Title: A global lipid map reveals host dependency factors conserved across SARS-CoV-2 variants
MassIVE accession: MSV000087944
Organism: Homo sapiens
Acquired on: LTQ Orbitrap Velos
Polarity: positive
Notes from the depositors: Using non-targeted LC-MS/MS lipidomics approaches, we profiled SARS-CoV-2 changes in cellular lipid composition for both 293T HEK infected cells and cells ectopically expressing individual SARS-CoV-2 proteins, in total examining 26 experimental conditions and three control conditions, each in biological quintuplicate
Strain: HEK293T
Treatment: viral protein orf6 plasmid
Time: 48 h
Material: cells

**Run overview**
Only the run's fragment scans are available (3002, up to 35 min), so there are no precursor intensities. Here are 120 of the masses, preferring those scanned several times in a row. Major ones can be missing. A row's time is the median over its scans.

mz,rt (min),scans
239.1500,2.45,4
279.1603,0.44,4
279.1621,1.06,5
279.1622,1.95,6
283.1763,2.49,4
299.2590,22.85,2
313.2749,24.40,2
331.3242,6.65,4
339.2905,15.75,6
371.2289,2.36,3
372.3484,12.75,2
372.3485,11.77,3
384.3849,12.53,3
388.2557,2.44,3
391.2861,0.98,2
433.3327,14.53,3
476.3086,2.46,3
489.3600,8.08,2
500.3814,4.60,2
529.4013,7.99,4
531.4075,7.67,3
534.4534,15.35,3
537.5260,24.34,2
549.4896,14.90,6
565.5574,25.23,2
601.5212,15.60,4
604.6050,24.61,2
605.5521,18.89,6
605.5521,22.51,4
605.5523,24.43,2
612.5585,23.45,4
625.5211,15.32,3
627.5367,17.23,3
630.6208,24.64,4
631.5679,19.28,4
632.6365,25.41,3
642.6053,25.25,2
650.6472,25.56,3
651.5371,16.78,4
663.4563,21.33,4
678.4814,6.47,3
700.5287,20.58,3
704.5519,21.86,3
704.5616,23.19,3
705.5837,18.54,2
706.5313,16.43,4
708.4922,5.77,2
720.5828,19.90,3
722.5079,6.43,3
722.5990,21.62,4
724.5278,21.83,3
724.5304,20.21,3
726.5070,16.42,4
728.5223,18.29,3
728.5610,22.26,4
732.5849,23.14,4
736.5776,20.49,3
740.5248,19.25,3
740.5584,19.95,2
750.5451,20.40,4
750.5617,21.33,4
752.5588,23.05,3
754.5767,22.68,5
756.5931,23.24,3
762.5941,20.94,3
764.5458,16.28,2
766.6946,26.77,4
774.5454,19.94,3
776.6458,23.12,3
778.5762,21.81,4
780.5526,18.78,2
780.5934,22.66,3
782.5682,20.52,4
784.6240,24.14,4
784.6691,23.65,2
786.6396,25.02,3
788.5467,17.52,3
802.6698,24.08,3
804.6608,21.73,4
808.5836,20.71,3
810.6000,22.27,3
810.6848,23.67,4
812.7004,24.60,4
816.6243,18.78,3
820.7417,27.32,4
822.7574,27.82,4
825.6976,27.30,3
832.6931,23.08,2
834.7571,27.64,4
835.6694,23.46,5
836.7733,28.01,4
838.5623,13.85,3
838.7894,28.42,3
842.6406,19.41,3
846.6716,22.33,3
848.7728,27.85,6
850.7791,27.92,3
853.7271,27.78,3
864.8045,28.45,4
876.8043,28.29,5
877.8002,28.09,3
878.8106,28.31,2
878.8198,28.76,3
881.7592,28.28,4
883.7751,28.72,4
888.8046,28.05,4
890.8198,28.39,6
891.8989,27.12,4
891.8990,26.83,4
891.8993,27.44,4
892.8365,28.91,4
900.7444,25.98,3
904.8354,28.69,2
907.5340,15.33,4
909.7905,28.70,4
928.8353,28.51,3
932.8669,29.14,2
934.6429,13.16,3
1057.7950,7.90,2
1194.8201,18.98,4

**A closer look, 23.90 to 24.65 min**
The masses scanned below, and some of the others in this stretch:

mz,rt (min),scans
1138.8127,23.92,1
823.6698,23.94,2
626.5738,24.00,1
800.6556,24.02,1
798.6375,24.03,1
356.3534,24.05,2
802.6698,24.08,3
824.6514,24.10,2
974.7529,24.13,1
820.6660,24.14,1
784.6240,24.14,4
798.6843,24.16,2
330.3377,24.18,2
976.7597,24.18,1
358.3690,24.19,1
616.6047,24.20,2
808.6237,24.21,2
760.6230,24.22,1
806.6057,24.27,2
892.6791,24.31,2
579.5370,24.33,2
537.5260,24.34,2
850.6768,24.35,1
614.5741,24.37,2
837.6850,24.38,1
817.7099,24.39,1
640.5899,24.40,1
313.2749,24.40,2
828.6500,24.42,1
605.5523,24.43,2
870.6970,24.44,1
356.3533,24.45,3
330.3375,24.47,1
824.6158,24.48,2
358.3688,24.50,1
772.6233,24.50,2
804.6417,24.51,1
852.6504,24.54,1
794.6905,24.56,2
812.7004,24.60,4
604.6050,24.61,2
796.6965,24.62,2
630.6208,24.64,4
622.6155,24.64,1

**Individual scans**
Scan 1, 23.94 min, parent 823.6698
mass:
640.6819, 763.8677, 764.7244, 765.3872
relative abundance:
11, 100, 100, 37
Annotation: Composition C46H93N2NaO6P+; not identified further. This scan alone may not settle the call. Some main peaks are unassigned, so the spectrum may be mixed.

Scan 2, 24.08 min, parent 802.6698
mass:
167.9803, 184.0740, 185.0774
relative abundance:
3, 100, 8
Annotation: [M+H]+ of PC O-38:1, C46H92NO7P (rule-based lipid annotation). Only the total of carbons and double bonds is known.
Fragment ions:
184.0740 C5H15NO4P+

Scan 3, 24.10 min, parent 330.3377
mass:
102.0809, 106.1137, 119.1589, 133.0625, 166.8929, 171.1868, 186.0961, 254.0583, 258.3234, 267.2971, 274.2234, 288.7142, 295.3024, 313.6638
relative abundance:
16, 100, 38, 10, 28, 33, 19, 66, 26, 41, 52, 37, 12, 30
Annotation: Tentative composition C20H44NO2+. Some main peaks are unassigned, so the spectrum may be mixed.

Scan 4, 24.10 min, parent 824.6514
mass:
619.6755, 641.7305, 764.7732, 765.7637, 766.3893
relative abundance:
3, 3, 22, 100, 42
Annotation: Elutes with scan 2, and together they fit one molecule, C46H92NO7P, as [M+H]+ there and [M+Na]+ here. That would make the ion C46H92NNaO7P+.

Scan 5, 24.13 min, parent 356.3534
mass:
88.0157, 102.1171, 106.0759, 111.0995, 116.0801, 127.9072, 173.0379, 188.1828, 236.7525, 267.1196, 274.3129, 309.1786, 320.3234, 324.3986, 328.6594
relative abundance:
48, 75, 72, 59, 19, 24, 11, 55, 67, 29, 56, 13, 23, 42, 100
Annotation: Tentative composition C22H46NO2+. Some main peaks are unassigned, so the spectrum may be mixed.

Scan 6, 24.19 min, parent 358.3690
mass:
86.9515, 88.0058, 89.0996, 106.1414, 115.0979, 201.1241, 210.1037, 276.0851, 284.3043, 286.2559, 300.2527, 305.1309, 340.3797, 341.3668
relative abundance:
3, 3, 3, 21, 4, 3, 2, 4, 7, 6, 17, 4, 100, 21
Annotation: Tentative composition C22H48NO2+.

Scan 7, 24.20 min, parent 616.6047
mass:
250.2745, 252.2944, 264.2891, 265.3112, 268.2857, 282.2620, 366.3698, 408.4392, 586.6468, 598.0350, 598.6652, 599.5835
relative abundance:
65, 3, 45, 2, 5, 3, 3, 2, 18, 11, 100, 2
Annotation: Composition C41H78NO2+; not identified further. This scan alone may not settle the call. Some main peaks are unassigned, so the spectrum may be mixed.

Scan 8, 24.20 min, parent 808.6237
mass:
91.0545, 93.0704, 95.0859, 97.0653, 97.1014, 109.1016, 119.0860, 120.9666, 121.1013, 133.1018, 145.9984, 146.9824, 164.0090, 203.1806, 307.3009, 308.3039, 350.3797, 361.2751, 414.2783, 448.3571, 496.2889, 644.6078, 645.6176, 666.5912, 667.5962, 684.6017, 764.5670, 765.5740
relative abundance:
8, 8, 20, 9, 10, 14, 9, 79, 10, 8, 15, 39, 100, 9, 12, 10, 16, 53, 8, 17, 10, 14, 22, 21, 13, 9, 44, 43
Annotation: Tentative composition C47H87NO7P+.

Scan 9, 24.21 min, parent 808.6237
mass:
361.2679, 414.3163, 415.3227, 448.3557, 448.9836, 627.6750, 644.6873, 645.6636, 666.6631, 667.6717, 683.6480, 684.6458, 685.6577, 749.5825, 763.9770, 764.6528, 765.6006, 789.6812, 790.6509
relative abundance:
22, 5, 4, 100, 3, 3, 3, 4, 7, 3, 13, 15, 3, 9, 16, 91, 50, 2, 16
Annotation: Tentative composition C47H87NO7P+.

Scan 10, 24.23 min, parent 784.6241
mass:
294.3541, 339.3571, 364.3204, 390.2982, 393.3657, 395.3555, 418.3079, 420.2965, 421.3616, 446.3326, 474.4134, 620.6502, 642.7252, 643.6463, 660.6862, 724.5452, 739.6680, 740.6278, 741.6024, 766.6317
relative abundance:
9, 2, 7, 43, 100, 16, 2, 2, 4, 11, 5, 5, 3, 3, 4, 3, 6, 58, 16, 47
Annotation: Tentative composition C45H87NO7P+. This scan alone may not settle the call.

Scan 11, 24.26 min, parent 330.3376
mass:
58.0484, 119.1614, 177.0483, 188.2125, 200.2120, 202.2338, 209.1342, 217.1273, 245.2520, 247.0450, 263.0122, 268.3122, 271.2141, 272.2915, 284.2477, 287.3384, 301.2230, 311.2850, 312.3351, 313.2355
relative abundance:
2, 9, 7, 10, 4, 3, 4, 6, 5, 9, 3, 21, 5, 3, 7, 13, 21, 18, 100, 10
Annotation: Tentative composition C20H44NO2+. Some main peaks are unassigned, so the spectrum may be mixed.

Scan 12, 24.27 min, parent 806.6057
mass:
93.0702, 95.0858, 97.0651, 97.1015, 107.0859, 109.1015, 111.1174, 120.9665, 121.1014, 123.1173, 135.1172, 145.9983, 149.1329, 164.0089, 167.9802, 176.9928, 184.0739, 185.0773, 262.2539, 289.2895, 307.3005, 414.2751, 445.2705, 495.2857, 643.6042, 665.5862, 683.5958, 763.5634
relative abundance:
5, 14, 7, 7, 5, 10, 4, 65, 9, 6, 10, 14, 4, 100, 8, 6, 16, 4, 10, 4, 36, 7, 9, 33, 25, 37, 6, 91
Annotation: Tentative composition C45H86NNaO7P+. Confidence 0.65.
Fragment ions:
93.0702 C7H9+
95.0858 C7H11+
97.0651 C6H9O+
97.1015 C7H13+
107.0859 C8H11+
109.1015 C8H13+
121.1014 C9H13+
123.1173 C9H15+
135.1172 C10H15+
145.9983 C2H6NNaO3P+
149.1329 C11H17+
164.0089 C2H8NNaO4P+
176.9928 C3H7NaO5P+
262.2539 C18H32N+
289.2895 C21H37+
307.3005 C21H39O+
414.2751 C20H42NNaO4P+
445.2705 C21H43NaO6P+
495.2857 C25H45NaO6P+
665.5862 C43H78NaO3+ loss of C2H8NO4P
683.5958 C43H80NaO4+ loss of C2H6NO3P
763.5634 C43H81NaO7P+ loss of C2H5N

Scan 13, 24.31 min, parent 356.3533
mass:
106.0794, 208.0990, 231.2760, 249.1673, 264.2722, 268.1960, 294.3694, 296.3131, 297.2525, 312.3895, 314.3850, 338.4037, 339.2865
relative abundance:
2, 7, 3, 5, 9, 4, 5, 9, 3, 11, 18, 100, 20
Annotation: Tentative composition C22H46NO2+. Some main peaks are unassigned, so the spectrum may be mixed.

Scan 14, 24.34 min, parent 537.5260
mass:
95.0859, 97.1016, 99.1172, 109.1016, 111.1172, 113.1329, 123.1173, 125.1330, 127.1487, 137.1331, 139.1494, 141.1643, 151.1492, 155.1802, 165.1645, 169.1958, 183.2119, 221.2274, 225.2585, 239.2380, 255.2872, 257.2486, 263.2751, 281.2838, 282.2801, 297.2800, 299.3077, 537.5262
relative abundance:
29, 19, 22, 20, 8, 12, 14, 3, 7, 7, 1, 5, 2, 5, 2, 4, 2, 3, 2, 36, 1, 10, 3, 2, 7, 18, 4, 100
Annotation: Tentative formulas, best first: C35H69O3+, score 0.86. The first would be C35H68O3 as [M+H]+. Under C35H69O3+: assigned product ions: 297.2800 C19H37O2+, 263.2751 C19H35+, 257.2486 C16H33O2+, 239.2380 C16H31O+, 225.2585 C16H33+, 221.2274 C16H29+, 183.2119 C13H27+, 169.1958 C12H25+, 165.1645 C12H21+, 155.1802 C11H23+, 151.1492 C11H19+, 141.1643 C10H21+, 139.1494 C10H19+, 137.1331 C10H17+, 127.1487 C9H19+, 125.1330 C9H17+, 123.1173 C9H15+, 113.1329 C8H17+, 111.1172 C8H15+, 109.1016 C8H13+, 99.1172 C7H15+, 97.1016 C7H13+, 95.0859 C7H11+. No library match.

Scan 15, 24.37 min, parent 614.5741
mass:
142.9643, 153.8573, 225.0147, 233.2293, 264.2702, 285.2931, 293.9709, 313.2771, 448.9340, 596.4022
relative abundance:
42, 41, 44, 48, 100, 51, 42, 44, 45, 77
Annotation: Tentative composition C37H76NO5+.

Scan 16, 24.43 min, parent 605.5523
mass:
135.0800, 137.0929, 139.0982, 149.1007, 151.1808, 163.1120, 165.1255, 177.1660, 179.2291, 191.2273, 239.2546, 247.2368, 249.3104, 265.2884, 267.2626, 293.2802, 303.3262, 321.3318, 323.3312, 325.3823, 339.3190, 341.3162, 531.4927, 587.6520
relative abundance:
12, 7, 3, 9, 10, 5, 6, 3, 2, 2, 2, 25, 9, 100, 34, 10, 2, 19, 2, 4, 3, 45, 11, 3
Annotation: Tentative composition C39H73O4+.

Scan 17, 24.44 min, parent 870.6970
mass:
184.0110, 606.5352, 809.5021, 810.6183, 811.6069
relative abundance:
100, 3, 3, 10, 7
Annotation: Tentative composition C50H97NO8P+. This scan alone may not settle the call. Some main peaks are unassigned, so the spectrum may be mixed.

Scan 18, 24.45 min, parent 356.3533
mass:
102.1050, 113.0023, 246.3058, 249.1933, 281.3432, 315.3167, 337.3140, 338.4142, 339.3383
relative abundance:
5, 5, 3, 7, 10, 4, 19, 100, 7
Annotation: Composition C22H46NO2+; not identified further. Some main peaks are unassigned, so the spectrum may be mixed.

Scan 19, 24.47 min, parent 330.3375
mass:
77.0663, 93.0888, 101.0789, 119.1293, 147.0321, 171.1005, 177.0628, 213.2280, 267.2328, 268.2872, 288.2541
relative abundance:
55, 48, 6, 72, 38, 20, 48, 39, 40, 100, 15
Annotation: Tentative composition C20H44NO2+. Some main peaks are unassigned, so the spectrum may be mixed.

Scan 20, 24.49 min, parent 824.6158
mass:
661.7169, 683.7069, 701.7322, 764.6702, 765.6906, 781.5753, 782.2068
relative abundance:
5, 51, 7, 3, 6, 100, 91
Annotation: Composition C45H88NNaO8P+; not identified further. This scan alone may not settle the call. Some main peaks are unassigned, so the spectrum may be mixed.

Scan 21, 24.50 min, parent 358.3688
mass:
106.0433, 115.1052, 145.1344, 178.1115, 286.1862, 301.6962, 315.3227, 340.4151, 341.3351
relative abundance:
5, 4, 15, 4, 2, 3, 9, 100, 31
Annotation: Tentative composition C22H48NO2+. Some main peaks are unassigned, so the spectrum may be mixed.

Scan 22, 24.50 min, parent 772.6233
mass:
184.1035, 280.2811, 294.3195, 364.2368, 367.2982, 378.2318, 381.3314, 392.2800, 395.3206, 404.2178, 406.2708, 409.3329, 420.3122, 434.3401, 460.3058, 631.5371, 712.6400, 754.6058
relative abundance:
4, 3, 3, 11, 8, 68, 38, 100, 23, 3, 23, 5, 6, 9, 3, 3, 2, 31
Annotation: Tentative composition C44H87NO7P+. This scan alone may not settle the call.

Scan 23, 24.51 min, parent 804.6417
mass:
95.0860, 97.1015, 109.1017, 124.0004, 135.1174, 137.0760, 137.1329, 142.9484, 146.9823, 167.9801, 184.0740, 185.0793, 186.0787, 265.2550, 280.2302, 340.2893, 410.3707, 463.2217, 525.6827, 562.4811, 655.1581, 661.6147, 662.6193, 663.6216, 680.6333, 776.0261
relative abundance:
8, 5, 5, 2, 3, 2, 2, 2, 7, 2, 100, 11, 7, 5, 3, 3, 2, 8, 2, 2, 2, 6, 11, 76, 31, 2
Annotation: Neutral losses: C2H8NO4P to 663.6216. Low-mass fragments fit 95.0860 C7H11+. Formula: undetermined. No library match.

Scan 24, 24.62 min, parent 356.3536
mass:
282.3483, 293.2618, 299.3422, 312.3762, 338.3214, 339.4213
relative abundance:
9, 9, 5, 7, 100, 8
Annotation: Composition C22H46NO2+; not identified further. Some main peaks are unassigned, so the spectrum may be mixed.

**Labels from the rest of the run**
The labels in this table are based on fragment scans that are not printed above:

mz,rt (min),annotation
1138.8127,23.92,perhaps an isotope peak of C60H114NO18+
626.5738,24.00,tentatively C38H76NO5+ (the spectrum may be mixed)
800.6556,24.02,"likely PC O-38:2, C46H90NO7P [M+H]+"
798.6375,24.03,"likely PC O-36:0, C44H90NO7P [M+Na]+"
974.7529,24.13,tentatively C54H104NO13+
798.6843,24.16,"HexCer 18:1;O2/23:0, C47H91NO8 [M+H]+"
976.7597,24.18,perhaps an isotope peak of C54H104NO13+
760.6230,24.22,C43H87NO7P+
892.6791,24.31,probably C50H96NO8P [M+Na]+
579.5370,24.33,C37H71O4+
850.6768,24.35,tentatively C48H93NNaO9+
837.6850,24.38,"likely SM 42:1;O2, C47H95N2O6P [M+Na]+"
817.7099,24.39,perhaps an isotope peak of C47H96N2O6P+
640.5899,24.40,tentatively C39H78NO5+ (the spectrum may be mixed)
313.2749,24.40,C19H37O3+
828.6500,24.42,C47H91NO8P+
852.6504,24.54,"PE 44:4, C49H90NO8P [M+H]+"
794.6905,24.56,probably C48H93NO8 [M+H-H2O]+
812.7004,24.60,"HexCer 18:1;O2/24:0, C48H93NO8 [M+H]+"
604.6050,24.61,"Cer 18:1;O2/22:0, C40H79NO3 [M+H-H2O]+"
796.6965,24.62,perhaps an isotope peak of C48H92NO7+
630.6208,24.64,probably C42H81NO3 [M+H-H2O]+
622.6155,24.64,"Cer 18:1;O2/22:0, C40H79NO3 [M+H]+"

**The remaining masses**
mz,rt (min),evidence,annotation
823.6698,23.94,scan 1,probably C46H93N2NaO6P+ (the spectrum may be mixed)
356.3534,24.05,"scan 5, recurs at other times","tentatively C22H46NO2+ (the spectrum may be mixed) (perhaps background, or a peak's tail)"
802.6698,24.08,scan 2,"PC O-38:1, C46H92NO7P [M+H]+"
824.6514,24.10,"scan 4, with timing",probably [M+Na]+ of the molecule that gives 802.6698 (PC O-38:1)
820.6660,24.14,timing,probably [M+Na]+ of the molecule that gives 798.6843 (HexCer 18:1;O2/23:0)
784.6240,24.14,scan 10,tentatively C45H87NO7P+
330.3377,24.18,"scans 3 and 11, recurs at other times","tentatively C20H44NO2+ (the spectrum may be mixed) (perhaps background, or a peak's tail)"
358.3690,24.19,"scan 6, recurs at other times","tentatively C22H48NO2+ (perhaps background, or a peak's tail)"
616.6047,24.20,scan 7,probably C41H78NO2+ (the spectrum may be mixed)
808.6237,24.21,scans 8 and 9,tentatively C47H87NO7P+
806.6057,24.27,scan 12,tentatively C45H86NNaO7P+
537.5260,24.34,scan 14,unlabelled
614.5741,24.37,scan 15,tentatively C37H76NO5+
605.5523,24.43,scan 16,tentatively C39H73O4+
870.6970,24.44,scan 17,tentatively C50H97NO8P+ (the spectrum may be mixed)
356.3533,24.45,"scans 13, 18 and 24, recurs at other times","tentatively C22H46NO2+ (the spectrum may be mixed) (perhaps background, or a peak's tail)"
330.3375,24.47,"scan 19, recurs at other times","tentatively C20H44NO2+ (the spectrum may be mixed) (perhaps background, or a peak's tail)"
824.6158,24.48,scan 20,probably C45H88NNaO8P+ (the spectrum may be mixed)
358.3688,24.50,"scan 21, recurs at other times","tentatively C22H48NO2+ (the spectrum may be mixed) (perhaps background, or a peak's tail)"
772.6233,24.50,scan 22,tentatively C44H87NO7P+
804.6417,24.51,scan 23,unlabelled

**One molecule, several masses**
- At 24.08 min, 2 masses probably come from one molecule, PC O-38:1 (C46H92NO7P): 802.6698 [M+H]+ and 824.6514 [M+Na]+.
- At 24.16 min, 2 masses probably come from one molecule, HexCer 18:1;O2/23:0 (C47H91NO8): 798.6843 [M+H]+ and 820.6660 [M+Na]+.